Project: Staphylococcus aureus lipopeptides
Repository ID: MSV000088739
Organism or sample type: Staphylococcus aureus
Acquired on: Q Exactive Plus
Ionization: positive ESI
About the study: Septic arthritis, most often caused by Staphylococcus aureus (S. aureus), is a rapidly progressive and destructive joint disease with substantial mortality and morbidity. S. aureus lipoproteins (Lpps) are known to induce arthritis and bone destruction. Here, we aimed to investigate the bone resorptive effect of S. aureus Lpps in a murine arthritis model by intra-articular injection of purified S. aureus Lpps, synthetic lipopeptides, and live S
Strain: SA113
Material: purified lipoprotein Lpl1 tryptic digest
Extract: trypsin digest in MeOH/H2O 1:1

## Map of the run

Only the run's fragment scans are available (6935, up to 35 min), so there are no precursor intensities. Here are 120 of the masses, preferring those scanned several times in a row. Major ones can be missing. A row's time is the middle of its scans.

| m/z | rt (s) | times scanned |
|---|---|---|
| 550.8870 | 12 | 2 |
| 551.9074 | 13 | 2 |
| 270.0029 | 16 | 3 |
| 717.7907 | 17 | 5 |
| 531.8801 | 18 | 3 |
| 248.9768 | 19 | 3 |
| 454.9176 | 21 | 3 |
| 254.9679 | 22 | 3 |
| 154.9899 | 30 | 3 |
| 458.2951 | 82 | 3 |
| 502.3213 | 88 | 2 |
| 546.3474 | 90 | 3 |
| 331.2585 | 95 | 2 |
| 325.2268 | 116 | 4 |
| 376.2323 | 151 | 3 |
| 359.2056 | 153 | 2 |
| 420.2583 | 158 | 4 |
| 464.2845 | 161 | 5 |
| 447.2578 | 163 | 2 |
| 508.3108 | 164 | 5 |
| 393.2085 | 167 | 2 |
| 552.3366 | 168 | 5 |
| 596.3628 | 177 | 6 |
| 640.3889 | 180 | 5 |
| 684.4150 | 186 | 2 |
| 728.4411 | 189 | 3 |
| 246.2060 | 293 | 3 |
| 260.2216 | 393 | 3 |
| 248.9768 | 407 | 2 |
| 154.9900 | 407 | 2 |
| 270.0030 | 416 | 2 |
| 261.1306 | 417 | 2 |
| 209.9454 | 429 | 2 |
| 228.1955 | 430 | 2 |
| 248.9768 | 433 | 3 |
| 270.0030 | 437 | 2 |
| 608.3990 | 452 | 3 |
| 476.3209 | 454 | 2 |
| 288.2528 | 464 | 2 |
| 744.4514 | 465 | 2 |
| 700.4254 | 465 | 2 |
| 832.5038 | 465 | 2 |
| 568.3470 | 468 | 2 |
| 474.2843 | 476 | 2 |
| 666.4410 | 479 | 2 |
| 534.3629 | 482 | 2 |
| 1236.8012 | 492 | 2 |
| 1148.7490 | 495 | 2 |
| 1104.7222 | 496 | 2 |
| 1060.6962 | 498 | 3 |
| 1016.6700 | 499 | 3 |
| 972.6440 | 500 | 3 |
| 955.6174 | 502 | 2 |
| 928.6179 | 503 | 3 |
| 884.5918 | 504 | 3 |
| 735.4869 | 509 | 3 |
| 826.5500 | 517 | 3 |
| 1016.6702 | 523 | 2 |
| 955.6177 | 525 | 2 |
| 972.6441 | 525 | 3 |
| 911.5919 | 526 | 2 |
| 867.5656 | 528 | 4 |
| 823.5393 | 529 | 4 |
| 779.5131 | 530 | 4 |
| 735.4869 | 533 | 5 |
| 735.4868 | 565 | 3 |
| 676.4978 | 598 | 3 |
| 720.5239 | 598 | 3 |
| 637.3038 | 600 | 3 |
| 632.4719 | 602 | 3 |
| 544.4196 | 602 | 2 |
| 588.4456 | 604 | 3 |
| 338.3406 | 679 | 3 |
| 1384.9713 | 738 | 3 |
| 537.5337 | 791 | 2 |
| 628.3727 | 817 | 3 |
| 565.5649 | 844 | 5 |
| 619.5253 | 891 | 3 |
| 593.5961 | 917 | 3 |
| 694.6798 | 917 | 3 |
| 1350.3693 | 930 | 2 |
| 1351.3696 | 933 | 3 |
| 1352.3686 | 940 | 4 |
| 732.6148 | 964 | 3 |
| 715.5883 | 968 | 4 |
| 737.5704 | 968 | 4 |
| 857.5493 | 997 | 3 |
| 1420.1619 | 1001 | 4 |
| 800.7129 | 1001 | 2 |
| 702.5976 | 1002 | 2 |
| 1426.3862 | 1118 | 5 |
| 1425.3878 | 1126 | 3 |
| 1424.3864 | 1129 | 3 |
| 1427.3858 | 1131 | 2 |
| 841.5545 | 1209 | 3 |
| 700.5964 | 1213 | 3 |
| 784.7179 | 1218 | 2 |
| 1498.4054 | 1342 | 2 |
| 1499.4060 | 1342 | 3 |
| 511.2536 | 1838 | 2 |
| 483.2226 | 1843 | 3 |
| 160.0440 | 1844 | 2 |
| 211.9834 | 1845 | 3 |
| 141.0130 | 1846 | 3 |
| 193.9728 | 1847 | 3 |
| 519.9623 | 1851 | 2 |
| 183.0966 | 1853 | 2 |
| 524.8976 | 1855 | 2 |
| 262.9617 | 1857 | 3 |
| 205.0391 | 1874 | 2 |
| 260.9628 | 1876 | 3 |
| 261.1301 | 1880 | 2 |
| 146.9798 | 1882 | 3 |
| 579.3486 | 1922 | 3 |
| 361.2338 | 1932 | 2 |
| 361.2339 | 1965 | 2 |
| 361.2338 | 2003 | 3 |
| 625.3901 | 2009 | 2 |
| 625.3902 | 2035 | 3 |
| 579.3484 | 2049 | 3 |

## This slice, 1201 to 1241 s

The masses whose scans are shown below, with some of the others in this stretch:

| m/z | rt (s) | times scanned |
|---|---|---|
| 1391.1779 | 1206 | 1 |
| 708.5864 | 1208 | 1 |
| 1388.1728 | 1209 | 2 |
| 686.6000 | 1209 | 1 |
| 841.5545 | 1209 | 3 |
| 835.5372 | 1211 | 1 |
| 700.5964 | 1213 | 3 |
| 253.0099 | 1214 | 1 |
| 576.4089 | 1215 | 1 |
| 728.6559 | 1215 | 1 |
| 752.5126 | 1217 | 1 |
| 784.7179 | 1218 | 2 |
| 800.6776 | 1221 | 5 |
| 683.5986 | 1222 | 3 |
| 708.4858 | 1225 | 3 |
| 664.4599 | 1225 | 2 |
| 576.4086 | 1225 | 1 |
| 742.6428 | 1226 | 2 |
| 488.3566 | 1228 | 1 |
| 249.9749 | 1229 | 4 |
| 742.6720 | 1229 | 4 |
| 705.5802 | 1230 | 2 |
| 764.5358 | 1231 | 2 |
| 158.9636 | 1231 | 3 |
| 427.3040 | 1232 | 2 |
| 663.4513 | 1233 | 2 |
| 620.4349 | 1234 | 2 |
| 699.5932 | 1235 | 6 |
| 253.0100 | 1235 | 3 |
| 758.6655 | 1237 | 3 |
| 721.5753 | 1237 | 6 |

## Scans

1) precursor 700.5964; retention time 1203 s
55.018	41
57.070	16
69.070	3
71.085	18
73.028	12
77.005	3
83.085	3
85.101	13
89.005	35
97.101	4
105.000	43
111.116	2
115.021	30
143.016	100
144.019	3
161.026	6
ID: By mass alone: 85.101 C6H13+, 73.028 C3H5O2+, 71.085 C5H11+, 57.070 C4H9+, 55.018 C3H3O+.

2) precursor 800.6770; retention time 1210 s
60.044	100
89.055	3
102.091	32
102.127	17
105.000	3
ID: By mass alone: 102.127 C6H16N+, 102.091 C5H12NO+, 60.044 C2H6NO+.

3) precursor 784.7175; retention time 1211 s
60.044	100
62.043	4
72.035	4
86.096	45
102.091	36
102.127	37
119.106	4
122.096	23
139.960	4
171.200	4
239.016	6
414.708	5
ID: By mass alone: 122.096 C8H12N+, 102.127 C6H16N+, 102.091 C5H12NO+, 86.096 C5H12N+, 60.044 C2H6NO+.

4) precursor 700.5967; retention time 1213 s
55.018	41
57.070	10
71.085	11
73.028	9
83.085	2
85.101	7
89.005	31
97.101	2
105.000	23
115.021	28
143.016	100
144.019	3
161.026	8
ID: By mass alone: 85.101 C6H13+, 73.028 C3H5O2+, 71.085 C5H11+, 57.070 C4H9+, 55.018 C3H3O+.

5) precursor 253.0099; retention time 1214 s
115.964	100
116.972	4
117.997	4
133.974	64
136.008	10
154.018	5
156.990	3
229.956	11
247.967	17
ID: Likely inorganic or metal-containing ion.

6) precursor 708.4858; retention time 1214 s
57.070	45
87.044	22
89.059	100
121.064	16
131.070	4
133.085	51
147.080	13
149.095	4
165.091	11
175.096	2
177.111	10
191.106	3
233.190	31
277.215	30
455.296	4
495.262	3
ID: Likely Octoxynol-11, CC(C)(C)CC(C)(C)c1ccc(OCCOCCOCCOCCOCCOCCOCCOCCOCCOCCOCCO)cc1 (C36H66O12, [M+NH4]+). Likely class: Benzene and substituted derivatives.
Peak formulas, by exact mass:
  277.215 C18H29O2+ from *CCOCCOc1ccc(C(C)(C)CC(C)(C)C)cc1
  233.190 C16H25O+ from *CCOc1ccc(C(C)(C)CC(C)(C)C)cc1
  177.111 C8H17O4+ from *CCOCCOCCOCCO
  165.091 C10H13O2+
  149.095 C10H13O+
  147.080 C10H11O+
  133.085 C6H13O3+ from *CCOCCOCCO
  121.064 C8H9O+
  89.059 C4H9O2+ from *CCOCCO
  87.044 C4H7O2+
  57.070 C4H9+ from *C(C)(C)C
Chance of each structure for C36H66O12 [M+NH4]+:
  Octoxynol-11, CC(C)(C)CC(C)(C)c1ccc(OCCOCCOCCOCCOCCOCCOCCOCCOCCOCCOCCO)cc1, p=76%
  CCCCCCCCc1ccc(OCCOCCOCCOCCOCCOCCOCCOCCOCCOCCOCCO)cc1, p=3%
  something else, p=21%

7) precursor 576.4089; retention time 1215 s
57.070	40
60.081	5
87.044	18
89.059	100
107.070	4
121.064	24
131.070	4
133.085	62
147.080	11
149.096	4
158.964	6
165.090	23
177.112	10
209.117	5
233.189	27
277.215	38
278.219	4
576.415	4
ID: Tentatively Anapoe-X-114, CC(C)(C)CC(C)(C)c1ccc(OCCOCCOCCOCCOCCOCCOCCOCCO)cc1 or a related isomer (C30H54O9, [M+NH4]+).
Peak formulas, by exact mass:
  576.415 C30H58NO9+ precursor
  277.215 C18H29O2+
  233.189 C16H25O+
  209.117 C12H17O3+
  177.112 C8H17O4+
  165.090 C10H13O2+
  149.096 C10H13O+
  147.080 C10H11O+
  133.085 C6H13O3+
  121.064 C8H9O+
  107.070 C4H11O3+
  89.059 C4H9O2+
  87.044 C4H7O2+
  57.070 C4H9+
Chance of each structure for C30H54O9 [M+NH4]+:
  Anapoe-X-114, CC(C)(C)CC(C)(C)c1ccc(OCCOCCOCCOCCOCCOCCOCCOCCO)cc1, p=38%
  CCCCCCCCc1ccc(OCCOCCOCCOCCOCCOCCOCCOCCO)cc1, p=11%
  something else, p=51%

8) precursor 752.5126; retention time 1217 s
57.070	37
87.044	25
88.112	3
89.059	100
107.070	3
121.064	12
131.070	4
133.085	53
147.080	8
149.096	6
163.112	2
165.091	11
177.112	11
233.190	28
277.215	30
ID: Likely CC(C)(C)CC(C)(C)c1ccc(OCCOCCOCCOCCOCCOCCOCCOCCOCCOCCOCCOCCO)cc1 (C38H70O13, [M+NH4]+). Likely class: Benzene and substituted derivatives.
Peak formulas, by exact mass:
  277.215 C18H29O2+ from *CCOCCOc1ccc(C(C)(C)CC(C)(C)C)cc1
  233.190 C16H25O+ from *CCOc1ccc(C(C)(C)CC(C)(C)C)cc1
  177.112 C8H17O4+ from *CCOCCOCCOCCO
  165.091 C10H13O2+
  149.096 C10H13O+
  147.080 C10H11O+
  133.085 C6H13O3+ from *CCOCCOCCO
  121.064 C8H9O+
  89.059 C4H9O2+ from *CCOCCO
  87.044 C4H7O2+
  57.070 C4H9+ from *C(C)(C)C
Chance of each structure for C38H70O13 [M+NH4]+:
  CC(C)(C)CC(C)(C)c1ccc(OCCOCCOCCOCCOCCOCCOCCOCCOCCOCCOCCOCCO)cc1, p=75%
  CCCCCCCCc1ccc(OCCOCCOCCOCCOCCOCCOCCOCCOCCOCCOCCOCCO)cc1, p=4%
  something else, p=21%

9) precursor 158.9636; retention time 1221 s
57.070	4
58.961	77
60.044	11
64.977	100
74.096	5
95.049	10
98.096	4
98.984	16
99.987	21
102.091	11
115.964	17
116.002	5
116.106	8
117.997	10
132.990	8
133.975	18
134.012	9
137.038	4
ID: Unassigned.

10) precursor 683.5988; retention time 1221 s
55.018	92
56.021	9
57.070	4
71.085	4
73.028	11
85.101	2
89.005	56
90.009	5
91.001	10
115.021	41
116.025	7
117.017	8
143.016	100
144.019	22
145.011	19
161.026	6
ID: By mass alone: 73.028 C3H5O2+, 55.018 C3H3O+.

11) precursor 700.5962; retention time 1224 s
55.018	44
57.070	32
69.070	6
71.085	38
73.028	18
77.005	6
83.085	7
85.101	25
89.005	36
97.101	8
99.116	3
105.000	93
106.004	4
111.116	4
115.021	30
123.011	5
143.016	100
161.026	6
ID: Best ion formula, uncertain: C42H83O5S+. The selected precursor is its M+1 isotope peak.

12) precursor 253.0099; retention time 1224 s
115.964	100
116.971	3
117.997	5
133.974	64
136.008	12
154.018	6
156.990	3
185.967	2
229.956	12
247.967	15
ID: Likely inorganic or metal-containing ion.

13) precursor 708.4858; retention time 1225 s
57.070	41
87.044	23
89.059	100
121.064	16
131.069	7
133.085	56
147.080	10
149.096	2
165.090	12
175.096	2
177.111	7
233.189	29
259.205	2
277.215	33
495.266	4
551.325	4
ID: Likely Octoxynol-11, CC(C)(C)CC(C)(C)c1ccc(OCCOCCOCCOCCOCCOCCOCCOCCOCCOCCOCCO)cc1 (C36H66O12, [M+NH4]+). Likely class: Benzene and substituted derivatives.
Peak formulas, by exact mass:
  277.215 C18H29O2+ from *CCOCCOc1ccc(C(C)(C)CC(C)(C)C)cc1
  233.189 C16H25O+ from *CCOc1ccc(C(C)(C)CC(C)(C)C)cc1
  177.111 C8H17O4+ from *CCOCCOCCOCCO
  165.090 C10H13O2+
  147.080 C10H11O+
  133.085 C6H13O3+ from *CCOCCOCCO
  131.069 C6H11O3+
  121.064 C8H9O+
  89.059 C4H9O2+ from *CCOCCO
  87.044 C4H7O2+
  57.070 C4H9+ from *C(C)(C)C
Chance of each structure for C36H66O12 [M+NH4]+:
  Octoxynol-11, CC(C)(C)CC(C)(C)c1ccc(OCCOCCOCCOCCOCCOCCOCCOCCOCCOCCOCCO)cc1, p=76%
  CCCCCCCCc1ccc(OCCOCCOCCOCCOCCOCCOCCOCCOCCOCCOCCO)cc1, p=3%
  something else, p=21%

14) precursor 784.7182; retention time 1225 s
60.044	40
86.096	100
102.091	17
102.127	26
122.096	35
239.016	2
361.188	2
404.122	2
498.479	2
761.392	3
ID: By mass alone: 122.096 C8H12N+, 102.127 C6H16N+, 102.091 C5H12NO+, 86.096 C5H12N+, 60.044 C2H6NO+.

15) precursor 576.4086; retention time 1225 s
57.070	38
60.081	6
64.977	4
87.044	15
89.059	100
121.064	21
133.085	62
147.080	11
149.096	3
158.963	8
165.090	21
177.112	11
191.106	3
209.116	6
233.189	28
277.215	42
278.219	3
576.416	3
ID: The ion is C30H58NO9+.
Peak formulas, by exact mass:
  277.215 C18H29O2+
  233.189 C16H25O+
  209.116 C12H17O3+
  177.112 C8H17O4+
  165.090 C10H13O2+
  147.080 C10H11O+
  133.085 C6H13O3+
  121.064 C8H9O+
  89.059 C4H9O2+
  87.044 C4H7O2+
  57.070 C4H9+

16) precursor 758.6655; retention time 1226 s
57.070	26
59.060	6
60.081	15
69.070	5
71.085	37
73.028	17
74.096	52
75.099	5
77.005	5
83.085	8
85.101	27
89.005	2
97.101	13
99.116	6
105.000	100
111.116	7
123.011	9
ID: By mass alone: 111.116 C8H15+, 99.116 C7H15+, 97.101 C7H13+, 85.101 C6H13+, 83.085 C6H11+, 74.096 C4H12N+, 73.028 C3H5O2+, 71.085 C5H11+, 60.081 C3H10N+, 59.060 C2H7N2+, 57.070 C4H9+.

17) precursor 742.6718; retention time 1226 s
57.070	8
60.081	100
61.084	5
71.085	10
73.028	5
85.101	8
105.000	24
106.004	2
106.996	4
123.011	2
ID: By mass alone: 85.101 C6H13+, 73.028 C3H5O2+, 71.085 C5H11+, 60.081 C3H10N+, 57.070 C4H9+.

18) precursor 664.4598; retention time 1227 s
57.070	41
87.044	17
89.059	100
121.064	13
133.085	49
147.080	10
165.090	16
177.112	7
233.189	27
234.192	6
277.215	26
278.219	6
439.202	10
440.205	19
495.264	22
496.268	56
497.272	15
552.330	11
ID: Best ion formula, uncertain: C34H66NO11+.
Peak formulas, by exact mass:
  277.215 C18H29O2+
  233.189 C16H25O+
  177.112 C8H17O4+
  165.090 C10H13O2+
  147.080 C10H11O+
  133.085 C6H13O3+
  121.064 C8H9O+
  89.059 C4H9O2+
  87.044 C4H7O2+
  57.070 C4H9+

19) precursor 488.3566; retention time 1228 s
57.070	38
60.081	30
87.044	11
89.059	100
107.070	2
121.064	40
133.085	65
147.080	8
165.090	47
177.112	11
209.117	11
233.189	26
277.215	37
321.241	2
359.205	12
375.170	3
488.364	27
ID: The ion is C26H50NO7+. Likely class: Benzene and substituted derivatives.
Peak formulas, by exact mass:
  359.205 C18H31O7+
  233.189 C16H25O+
  209.117 C12H17O3+
  165.090 C10H13O2+
  147.080 C10H11O+
  121.064 C8H9O+
  87.044 C4H7O2+
  57.070 C4H9+

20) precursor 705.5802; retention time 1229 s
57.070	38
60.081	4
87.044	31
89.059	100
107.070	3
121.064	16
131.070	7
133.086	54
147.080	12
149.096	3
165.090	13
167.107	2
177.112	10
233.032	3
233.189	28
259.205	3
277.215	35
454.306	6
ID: By mass alone: 133.086 C6H13O3+, 131.070 C6H11O3+, 121.064 C8H9O+, 89.059 C4H9O2+, 87.044 C4H7O2+, 57.070 C4H9+.

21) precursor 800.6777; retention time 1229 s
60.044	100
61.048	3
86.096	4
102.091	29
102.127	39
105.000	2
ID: By mass alone: 102.127 C6H16N+, 102.091 C5H12NO+, 60.044 C2H6NO+.

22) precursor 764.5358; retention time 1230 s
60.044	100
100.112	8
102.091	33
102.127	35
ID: By mass alone: 102.127 C6H16N+, 102.091 C5H12NO+, 100.112 C6H14N+, 60.044 C2H6NO+.

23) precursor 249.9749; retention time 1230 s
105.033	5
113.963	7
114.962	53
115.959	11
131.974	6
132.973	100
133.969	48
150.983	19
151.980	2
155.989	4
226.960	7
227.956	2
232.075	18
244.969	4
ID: Likely inorganic or metal-containing ion.

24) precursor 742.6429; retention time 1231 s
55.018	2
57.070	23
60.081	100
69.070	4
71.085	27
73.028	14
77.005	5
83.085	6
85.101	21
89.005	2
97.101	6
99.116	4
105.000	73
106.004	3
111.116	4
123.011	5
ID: By mass alone: 97.101 C7H13+, 85.101 C6H13+, 83.085 C6H11+, 73.028 C3H5O2+, 71.085 C5H11+, 60.081 C3H10N+, 57.070 C4H9+.

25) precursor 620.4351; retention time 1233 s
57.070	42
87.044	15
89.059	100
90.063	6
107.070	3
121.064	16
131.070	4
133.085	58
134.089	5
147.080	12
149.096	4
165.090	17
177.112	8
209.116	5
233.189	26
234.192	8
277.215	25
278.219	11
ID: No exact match. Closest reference: Nonoxynol-9, CCCCCCCCCc1ccc(OCCOCCOCCOCCOCCOCCOCCOCCOCCO)cc1 ([M+NH4]+ 634.4525), shifted by -14.0157 (-CH2). (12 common, 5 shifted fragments) Formula C32H58O10, [M+NH4]+. Probably one CH2 fewer (demethylated form or lower homolog); the site is not known. The formula is firmer than the structure.
Peak formulas, by exact mass:
  277.215 C18H29O2+
  233.189 C16H25O+
  209.116 C12H17O3+
  177.112 C8H17O4+
  165.090 C10H13O2+
  149.096 C10H13O+
  147.080 C10H11O+
  133.085 C6H13O3+
  131.070 C6H11O3+
  121.064 C8H9O+
  107.070 C4H11O3+
  89.059 C4H9O2+
  87.044 C4H7O2+
  57.070 C4H9+

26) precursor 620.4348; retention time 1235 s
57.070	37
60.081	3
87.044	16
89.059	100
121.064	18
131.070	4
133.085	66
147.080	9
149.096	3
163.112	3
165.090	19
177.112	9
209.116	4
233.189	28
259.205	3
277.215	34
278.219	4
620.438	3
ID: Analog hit: Nonoxynol-9 | CCCCCCCCCc1ccc(OCCOCCOCCOCCOCCOCCOCCOCCOCCO)cc1 | [M+NH4]+ | delta -14.0157 | -CH2. (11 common, 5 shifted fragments) So [M+NH4]+ of C32H58O10. Likely change: one CH2 fewer (demethylated form or lower homolog). The formula is firmer than the structure.
Peak formulas, by exact mass:
  620.438 C32H62NO10+ precursor
  277.215 C18H29O2+
  259.205 C18H27O+
  233.189 C16H25O+
  209.116 C12H17O3+
  177.112 C8H17O4+
  165.090 C10H13O2+
  163.112 C11H15O+
  149.096 C10H13O+
  147.080 C10H11O+
  133.085 C6H13O3+
  131.070 C6H11O3+
  121.064 C8H9O+
  89.059 C4H9O2+
  87.044 C4H7O2+
  57.070 C4H9+

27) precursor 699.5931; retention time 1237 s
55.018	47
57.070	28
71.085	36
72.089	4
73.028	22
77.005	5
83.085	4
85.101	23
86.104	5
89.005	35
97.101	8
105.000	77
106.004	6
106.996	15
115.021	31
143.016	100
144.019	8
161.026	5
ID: Best ion formula, uncertain: C42H83O5S+. A better scan would help confirm this.
Peak formulas, by exact mass:
  161.026 C6H9O3S+
  143.016 C6H7O2S+
  115.021 C5H7OS+
  105.000 C3H5O2S+
  97.101 C7H13+
  89.005 C3H5OS+
  85.101 C6H13+
  83.085 C6H11+
  77.005 C2H5OS+
  73.028 C3H5O2+
  71.085 C5H11+
  57.070 C4H9+
  55.018 C3H3O+
Chance of each structure for C42H82O5S [M+H]+:
  octadecyl 3-(3-octadecoxy-3-oxopropyl)sulfinylpropanoate, CCCCCCCCCCCCCCCCCCOC(=O)CCS(=O)CCC(=O)OCCCCCCCCCCCCCCCCCC, p=17%
  something else, p=83%

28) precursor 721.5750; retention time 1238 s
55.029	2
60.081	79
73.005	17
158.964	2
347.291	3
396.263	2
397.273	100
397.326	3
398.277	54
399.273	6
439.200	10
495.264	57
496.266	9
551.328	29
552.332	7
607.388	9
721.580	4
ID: Best ion formula, uncertain: C42H82NaO5S+. This ion alone may not settle the call. Some main peaks are unassigned, so the spectrum may be mixed.

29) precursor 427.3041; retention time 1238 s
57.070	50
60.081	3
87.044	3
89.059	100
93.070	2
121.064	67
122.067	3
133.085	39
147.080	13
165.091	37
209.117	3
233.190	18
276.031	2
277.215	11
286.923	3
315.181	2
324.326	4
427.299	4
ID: Tentatively CC(C)(C)CC(C)(C)c1ccc(OCCOCCOCCOCCOCCO)cc1 or a related isomer (C24H42O6, [M+H]+). Likely class: Benzene and substituted derivatives.
Peak formulas, by exact mass:
  427.299 C24H43O6+ precursor
  277.215 C18H29O2+
  165.091 C10H13O2+
  147.080 C10H11O+
  121.064 C8H9O+
  57.070 C4H9+
Chance of each structure for C24H42O6 [M+H]+:
  CC(C)(C)CC(C)(C)c1ccc(OCCOCCOCCOCCOCCO)cc1, p=40%
  something else, p=60%

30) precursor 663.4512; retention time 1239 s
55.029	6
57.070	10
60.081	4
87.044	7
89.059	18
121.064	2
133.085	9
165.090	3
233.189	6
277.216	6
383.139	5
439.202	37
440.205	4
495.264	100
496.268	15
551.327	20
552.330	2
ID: Likely Tris(2,4-di-tert-butylphenyl)phosphate, CC(C)(C)c1ccc(OP(=O)(Oc2ccc(C(C)(C)C)cc2C(C)(C)C)Oc2ccc(C(C)(C)C)cc2C(C)(C)C)c(C(C)(C)C)c1 (C42H63O4P, [M+H]+). Likely class: Organic phosphoric acids and derivatives.
Peak formulas, by exact mass:
  551.327 C34H48O4P+
  495.264 C30H40O4P+
  439.202 C26H32O4P+
  383.139 C22H24O4P+
  233.189 C16H25O+
  57.070 C4H9+ from *C(C)(C)C
Chance of each structure for C42H63O4P [M+H]+:
  Tris(2,4-di-tert-butylphenyl)phosphate, CC(C)(C)c1ccc(OP(=O)(Oc2ccc(C(C)(C)C)cc2C(C)(C)C)Oc2ccc(C(C)(C)C)cc2C(C)(C)C)c(C(C)(C)C)c1, p=79%
  something else, p=21%

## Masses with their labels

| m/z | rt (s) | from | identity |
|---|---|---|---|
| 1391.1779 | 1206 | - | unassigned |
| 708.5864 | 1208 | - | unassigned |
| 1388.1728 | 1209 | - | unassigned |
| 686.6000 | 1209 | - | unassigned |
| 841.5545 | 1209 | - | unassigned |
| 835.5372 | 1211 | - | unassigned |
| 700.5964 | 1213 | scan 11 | perhaps an isotope peak of C42H83O5S+ |
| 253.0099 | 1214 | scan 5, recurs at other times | probably an inorganic or metal-containing ion (perhaps background, or a peak's tail) |
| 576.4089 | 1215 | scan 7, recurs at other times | tentatively Anapoe-X-114 or an isomer, C30H54O9 [M+NH4]+, usually a lab contaminant (perhaps background, or a peak's tail) |
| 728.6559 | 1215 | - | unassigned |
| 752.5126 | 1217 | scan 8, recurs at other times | likely CC(C)(C)CC(C)(C)c1ccc(OCCOCCOCCOCCOCCOCCOCCOCCOCCOCCOCCOCCO)cc1, C38H70O13 [M+NH4]+, usually a lab contaminant (perhaps background, or a peak's tail) |
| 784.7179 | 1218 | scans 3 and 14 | unassigned |
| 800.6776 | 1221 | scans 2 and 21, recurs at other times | unassigned (perhaps background, or a peak's tail) |
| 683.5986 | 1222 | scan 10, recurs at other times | unassigned (perhaps background, or a peak's tail) |
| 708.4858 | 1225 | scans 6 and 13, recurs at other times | likely Octoxynol-11, C36H66O12 [M+NH4]+, usually a lab contaminant (perhaps background, or a peak's tail) |
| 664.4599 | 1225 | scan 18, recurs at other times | tentatively C34H66NO11+ (perhaps background, or a peak's tail) |
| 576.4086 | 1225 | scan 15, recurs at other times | C30H58NO9+ (perhaps background, or a peak's tail) |
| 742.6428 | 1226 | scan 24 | unassigned |
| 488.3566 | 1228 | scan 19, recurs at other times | C26H50NO7+ (perhaps background, or a peak's tail) |
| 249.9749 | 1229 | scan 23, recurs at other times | probably an inorganic or metal-containing ion (perhaps background, or a peak's tail) |
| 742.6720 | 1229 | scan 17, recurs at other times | unassigned (perhaps background, or a peak's tail) |
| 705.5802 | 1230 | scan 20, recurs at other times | unassigned (perhaps background, or a peak's tail) |
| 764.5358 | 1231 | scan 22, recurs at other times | unassigned (perhaps background, or a peak's tail) |
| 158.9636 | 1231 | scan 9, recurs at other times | unassigned (perhaps background, or a peak's tail) |
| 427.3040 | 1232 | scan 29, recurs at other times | tentatively CC(C)(C)CC(C)(C)c1ccc(OCCOCCOCCOCCOCCO)cc1 or an isomer, C24H42O6 [M+H]+, usually a lab contaminant (perhaps background, or a peak's tail) |
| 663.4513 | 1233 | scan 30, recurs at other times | likely Tris(2,4-di-tert-butylphenyl)phosphate, C42H63O4P [M+H]+, usually a lab contaminant (perhaps background, or a peak's tail) |
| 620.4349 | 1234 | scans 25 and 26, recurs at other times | probably C32H58O10 [M+NH4]+ (perhaps background, or a peak's tail) |
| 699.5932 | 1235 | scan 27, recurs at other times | tentatively C42H83O5S+ (perhaps background, or a peak's tail) |
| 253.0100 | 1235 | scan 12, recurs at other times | probably an inorganic or metal-containing ion (perhaps background, or a peak's tail) |
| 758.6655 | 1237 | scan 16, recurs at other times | unassigned (perhaps background, or a peak's tail) |
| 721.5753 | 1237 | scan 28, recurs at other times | tentatively C42H82NaO5S+ (the spectrum may be mixed) (perhaps background, or a peak's tail) |